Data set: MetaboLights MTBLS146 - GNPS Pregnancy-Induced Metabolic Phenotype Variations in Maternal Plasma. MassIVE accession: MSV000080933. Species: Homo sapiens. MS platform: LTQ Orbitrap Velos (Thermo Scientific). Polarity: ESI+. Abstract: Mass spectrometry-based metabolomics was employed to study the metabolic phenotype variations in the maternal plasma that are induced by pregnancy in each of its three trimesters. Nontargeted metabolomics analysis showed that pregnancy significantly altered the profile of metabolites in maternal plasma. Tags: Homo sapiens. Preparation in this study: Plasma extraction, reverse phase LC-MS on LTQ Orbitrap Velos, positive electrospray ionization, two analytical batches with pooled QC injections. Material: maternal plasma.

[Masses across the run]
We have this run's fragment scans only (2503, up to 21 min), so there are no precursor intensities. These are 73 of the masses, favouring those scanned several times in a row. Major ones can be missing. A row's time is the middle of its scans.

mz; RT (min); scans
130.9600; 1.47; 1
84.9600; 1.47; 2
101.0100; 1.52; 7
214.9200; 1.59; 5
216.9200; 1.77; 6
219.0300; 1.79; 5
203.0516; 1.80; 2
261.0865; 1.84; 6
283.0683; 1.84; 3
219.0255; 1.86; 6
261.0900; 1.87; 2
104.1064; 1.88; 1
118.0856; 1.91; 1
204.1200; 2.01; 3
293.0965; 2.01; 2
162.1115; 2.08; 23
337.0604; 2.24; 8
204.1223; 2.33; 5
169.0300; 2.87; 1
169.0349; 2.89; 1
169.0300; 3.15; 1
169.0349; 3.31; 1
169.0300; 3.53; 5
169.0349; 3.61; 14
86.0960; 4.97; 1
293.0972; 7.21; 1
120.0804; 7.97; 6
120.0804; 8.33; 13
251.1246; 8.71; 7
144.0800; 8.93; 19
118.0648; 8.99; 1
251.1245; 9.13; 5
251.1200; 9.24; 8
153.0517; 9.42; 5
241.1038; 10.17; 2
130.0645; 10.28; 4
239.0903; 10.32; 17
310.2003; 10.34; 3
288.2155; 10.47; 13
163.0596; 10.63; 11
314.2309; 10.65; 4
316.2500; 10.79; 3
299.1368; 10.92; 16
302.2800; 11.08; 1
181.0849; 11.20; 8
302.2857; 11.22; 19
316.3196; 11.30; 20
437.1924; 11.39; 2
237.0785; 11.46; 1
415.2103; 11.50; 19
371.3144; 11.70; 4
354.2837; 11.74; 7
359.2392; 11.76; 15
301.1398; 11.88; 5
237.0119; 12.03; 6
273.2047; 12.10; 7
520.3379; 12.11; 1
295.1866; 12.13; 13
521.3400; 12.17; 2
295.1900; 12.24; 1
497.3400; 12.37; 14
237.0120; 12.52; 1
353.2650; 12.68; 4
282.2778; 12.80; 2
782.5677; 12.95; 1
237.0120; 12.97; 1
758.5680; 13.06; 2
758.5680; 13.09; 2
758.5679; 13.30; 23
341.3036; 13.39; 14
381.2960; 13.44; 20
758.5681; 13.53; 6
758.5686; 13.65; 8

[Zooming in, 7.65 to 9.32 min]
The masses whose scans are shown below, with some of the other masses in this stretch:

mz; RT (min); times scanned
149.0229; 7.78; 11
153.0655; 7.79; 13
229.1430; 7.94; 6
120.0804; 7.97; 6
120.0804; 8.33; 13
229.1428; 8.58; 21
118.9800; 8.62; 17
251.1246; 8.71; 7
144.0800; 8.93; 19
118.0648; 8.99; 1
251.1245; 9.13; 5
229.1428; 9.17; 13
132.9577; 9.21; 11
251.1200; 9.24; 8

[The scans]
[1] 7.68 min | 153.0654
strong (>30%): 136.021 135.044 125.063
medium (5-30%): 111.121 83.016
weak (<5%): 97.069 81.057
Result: Ion formula C7H9N2O2+; adduct and structure open. This scan alone may not settle the call. Some main peaks are unassigned, so the spectrum may be mixed.

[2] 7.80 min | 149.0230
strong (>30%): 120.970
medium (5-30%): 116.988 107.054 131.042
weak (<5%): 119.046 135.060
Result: Best ion formula, uncertain: C8H5O3+. This scan alone may not settle the call. Some main peaks are unassigned, so the spectrum may be mixed.

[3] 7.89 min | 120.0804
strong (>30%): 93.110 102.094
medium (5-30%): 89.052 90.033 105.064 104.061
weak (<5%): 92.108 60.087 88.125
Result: Ion formula C8H10N+; adduct and structure open. This scan alone may not settle the call. Some main peaks are unassigned, so the spectrum may be mixed.

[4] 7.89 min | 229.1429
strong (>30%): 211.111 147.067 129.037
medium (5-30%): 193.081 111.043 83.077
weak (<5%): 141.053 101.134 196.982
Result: Ion formula C12H21O4+; adduct and structure open. This scan alone may not settle the call. Some main peaks are unassigned, so the spectrum may be mixed.

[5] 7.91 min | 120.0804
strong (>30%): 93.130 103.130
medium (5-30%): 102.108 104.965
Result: Best ion formula, uncertain: C8H10N+. This scan alone may not settle the call. Some main peaks are unassigned, so the spectrum may be mixed.

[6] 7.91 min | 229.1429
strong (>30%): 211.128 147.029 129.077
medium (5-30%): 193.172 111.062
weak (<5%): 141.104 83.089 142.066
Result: Ion formula C12H21O4+; adduct and structure open. This scan alone may not settle the call. Some main peaks are unassigned, so the spectrum may be mixed.

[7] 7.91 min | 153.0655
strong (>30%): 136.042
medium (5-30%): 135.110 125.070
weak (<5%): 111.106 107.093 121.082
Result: [M+H]+ of C7H8N2O2; best candidate, uncertain: N1-Methyl-4-pyridone-3-carboxamide, Cn1ccc(=O)c(C(N)=O)c1.

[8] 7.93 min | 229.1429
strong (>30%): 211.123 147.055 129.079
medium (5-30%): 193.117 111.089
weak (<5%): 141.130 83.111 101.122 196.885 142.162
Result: Best ion formula, uncertain: C12H21O4+. This scan alone may not settle the call. Some main peaks are unassigned, so the spectrum may be mixed.

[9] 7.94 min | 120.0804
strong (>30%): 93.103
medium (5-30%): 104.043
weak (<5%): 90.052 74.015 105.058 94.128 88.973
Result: Best ion formula, uncertain: C8H10N+. This scan alone may not settle the call. Some main peaks are unassigned, so the spectrum may be mixed.

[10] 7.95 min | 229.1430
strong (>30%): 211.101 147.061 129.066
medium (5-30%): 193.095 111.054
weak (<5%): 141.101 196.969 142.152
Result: Ion formula C12H21O4+; adduct and structure open. This scan alone may not settle the call. Some main peaks are unassigned, so the spectrum may be mixed.

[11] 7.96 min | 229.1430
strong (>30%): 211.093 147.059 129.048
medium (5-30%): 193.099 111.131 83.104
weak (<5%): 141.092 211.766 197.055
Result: Best ion formula, uncertain: C12H21O4+. This scan alone may not settle the call. Some main peaks are unassigned, so the spectrum may be mixed.

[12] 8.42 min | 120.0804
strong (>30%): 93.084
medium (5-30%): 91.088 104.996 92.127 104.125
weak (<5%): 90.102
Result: Best ion formula, uncertain: C8H10N+. This scan alone may not settle the call. Some main peaks are unassigned, so the spectrum may be mixed.

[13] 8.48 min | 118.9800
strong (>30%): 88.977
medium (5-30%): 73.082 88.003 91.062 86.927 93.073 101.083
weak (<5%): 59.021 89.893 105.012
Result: Reads as inorganic or metal-containing ion. This scan alone may not settle the call. (p = 0.78)

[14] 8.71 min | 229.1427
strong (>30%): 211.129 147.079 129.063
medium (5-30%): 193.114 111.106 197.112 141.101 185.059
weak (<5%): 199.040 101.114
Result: Likely formula C12H20O4 ([M+H]+, ion C12H21O4+).

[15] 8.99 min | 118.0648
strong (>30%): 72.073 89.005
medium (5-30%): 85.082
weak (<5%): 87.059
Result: Best ion formula, uncertain: C8H8N+. This scan alone may not settle the call. Some main peaks are unassigned, so the spectrum may be mixed.

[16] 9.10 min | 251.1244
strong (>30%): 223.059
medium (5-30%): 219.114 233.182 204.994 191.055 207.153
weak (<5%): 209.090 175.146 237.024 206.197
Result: Best ion formula, uncertain: C12H20NaO4+. This ion alone may not settle the call. Some main peaks are unassigned, so the spectrum may be mixed.

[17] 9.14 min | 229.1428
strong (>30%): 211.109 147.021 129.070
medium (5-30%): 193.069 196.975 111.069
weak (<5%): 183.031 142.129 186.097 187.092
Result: Best ion formula, uncertain: C12H21O4+. This scan alone may not settle the call. Some main peaks are unassigned, so the spectrum may be mixed.

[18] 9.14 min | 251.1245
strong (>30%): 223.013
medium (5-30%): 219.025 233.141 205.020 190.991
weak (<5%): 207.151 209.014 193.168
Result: Ion formula C12H20NaO4+; adduct and structure open. This ion alone may not settle the call. Some main peaks are unassigned, so the spectrum may be mixed.

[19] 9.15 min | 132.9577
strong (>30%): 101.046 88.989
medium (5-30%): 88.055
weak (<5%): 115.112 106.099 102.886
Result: Reads as inorganic or metal-containing ion. This scan alone may not settle the call. (p = 0.73)

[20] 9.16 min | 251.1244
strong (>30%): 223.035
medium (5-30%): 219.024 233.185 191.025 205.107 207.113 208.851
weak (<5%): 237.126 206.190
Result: Best ion formula, uncertain: C12H20NaO4+. This ion alone may not settle the call. Some main peaks are unassigned, so the spectrum may be mixed.

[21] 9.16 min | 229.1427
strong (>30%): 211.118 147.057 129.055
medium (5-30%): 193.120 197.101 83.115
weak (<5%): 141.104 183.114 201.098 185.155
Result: Ion formula C12H21O4+; adduct and structure open. This scan alone may not settle the call. Some main peaks are unassigned, so the spectrum may be mixed.

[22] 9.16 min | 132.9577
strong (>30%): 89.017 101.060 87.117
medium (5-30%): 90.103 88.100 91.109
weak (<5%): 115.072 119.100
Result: Reads as inorganic or metal-containing ion. This scan alone may not settle the call. (p = 0.78)

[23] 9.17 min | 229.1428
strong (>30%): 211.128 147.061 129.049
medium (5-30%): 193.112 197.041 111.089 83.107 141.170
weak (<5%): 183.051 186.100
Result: Best ion formula, uncertain: C12H21O4+. This scan alone may not settle the call. Some main peaks are unassigned, so the spectrum may be mixed.

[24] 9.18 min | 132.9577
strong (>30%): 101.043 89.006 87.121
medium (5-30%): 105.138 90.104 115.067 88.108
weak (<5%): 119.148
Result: Reads as inorganic or metal-containing ion. This scan alone may not settle the call. (p = 0.71)

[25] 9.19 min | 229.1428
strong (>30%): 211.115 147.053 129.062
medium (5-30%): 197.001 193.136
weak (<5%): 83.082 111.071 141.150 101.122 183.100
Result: Ion formula C12H21O4+; adduct and structure open. This scan alone may not settle the call. Some main peaks are unassigned, so the spectrum may be mixed.

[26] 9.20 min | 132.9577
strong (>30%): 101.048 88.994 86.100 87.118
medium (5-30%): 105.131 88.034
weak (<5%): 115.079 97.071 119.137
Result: Reads as inorganic or metal-containing ion. This scan alone may not settle the call. (p = 0.67)

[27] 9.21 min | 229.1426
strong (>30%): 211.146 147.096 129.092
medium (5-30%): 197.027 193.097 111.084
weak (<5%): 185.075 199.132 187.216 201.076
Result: Best ion formula, uncertain: C12H21O4+. This scan alone may not settle the call. Some main peaks are unassigned, so the spectrum may be mixed.

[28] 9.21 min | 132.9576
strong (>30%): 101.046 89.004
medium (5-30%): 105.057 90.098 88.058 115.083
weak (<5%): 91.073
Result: Reads as inorganic or metal-containing ion. This scan alone may not settle the call. (p = 0.74)

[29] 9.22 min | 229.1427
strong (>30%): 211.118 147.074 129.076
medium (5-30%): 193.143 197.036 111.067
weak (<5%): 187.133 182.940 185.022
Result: Best ion formula, uncertain: C12H21O4+. This scan alone may not settle the call. Some main peaks are unassigned, so the spectrum may be mixed.

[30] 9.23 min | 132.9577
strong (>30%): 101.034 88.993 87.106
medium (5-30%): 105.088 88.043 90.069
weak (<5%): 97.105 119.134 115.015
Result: Reads as inorganic or metal-containing ion. This scan alone may not settle the call. (p = 0.75)

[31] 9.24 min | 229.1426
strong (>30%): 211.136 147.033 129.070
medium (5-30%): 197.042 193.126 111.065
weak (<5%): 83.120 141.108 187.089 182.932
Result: Best ion formula, uncertain: C12H21O4+. This scan alone may not settle the call. Some main peaks are unassigned, so the spectrum may be mixed.

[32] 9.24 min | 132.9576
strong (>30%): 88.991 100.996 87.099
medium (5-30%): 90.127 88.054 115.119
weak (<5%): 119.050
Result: Reads as inorganic or metal-containing ion. This scan alone may not settle the call. (p = 0.70)

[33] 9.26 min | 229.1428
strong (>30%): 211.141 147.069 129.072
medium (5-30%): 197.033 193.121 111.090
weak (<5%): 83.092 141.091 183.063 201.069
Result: Ion formula C12H21O4+; adduct and structure open. This scan alone may not settle the call. Some main peaks are unassigned, so the spectrum may be mixed.

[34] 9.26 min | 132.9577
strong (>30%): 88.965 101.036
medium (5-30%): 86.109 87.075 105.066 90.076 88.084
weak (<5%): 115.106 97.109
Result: Reads as inorganic or metal-containing ion. This scan alone may not settle the call. (p = 0.71)

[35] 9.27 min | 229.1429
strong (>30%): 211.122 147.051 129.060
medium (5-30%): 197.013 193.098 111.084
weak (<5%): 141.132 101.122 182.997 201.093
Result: Best ion formula, uncertain: C12H21O4+. This scan alone may not settle the call. Some main peaks are unassigned, so the spectrum may be mixed.

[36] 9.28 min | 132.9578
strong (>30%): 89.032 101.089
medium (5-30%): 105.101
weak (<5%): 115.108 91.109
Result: Reads as inorganic or metal-containing ion. This scan alone may not settle the call. (p = 0.67)

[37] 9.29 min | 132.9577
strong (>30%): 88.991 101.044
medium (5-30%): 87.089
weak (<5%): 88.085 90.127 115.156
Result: Reads as inorganic or metal-containing ion. This scan alone may not settle the call. (p = 0.76)

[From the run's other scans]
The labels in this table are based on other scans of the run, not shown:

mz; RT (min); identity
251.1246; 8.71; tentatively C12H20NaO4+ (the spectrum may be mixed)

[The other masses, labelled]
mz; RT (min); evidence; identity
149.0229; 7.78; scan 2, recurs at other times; tentatively C8H5O3+ (the spectrum may be mixed) (perhaps background, or a peak's tail)
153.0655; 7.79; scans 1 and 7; tentatively N1-Methyl-4-pyridone-3-carboxamide, C7H8N2O2 [M+H]+
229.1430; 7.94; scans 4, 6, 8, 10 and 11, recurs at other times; probably C12H21O4+ (the spectrum may be mixed) (perhaps background, or a peak's tail)
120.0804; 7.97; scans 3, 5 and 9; probably C8H10N+ (the spectrum may be mixed)
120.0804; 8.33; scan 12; tentatively C8H10N+ (the spectrum may be mixed)
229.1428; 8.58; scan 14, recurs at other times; probably C12H20O4 [M+H]+ (perhaps background, or a peak's tail)
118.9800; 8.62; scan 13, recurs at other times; probably an inorganic or metal-containing ion (perhaps background, or a peak's tail)
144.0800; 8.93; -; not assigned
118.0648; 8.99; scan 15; tentatively C8H8N+ (the spectrum may be mixed)
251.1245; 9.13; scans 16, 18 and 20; tentatively C12H20NaO4+ (the spectrum may be mixed)
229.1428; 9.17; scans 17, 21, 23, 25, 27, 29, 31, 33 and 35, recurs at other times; tentatively C12H21O4+ (the spectrum may be mixed) (perhaps background, or a peak's tail)
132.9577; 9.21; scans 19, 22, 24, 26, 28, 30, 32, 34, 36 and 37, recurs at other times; probably an inorganic or metal-containing ion (perhaps background, or a peak's tail)
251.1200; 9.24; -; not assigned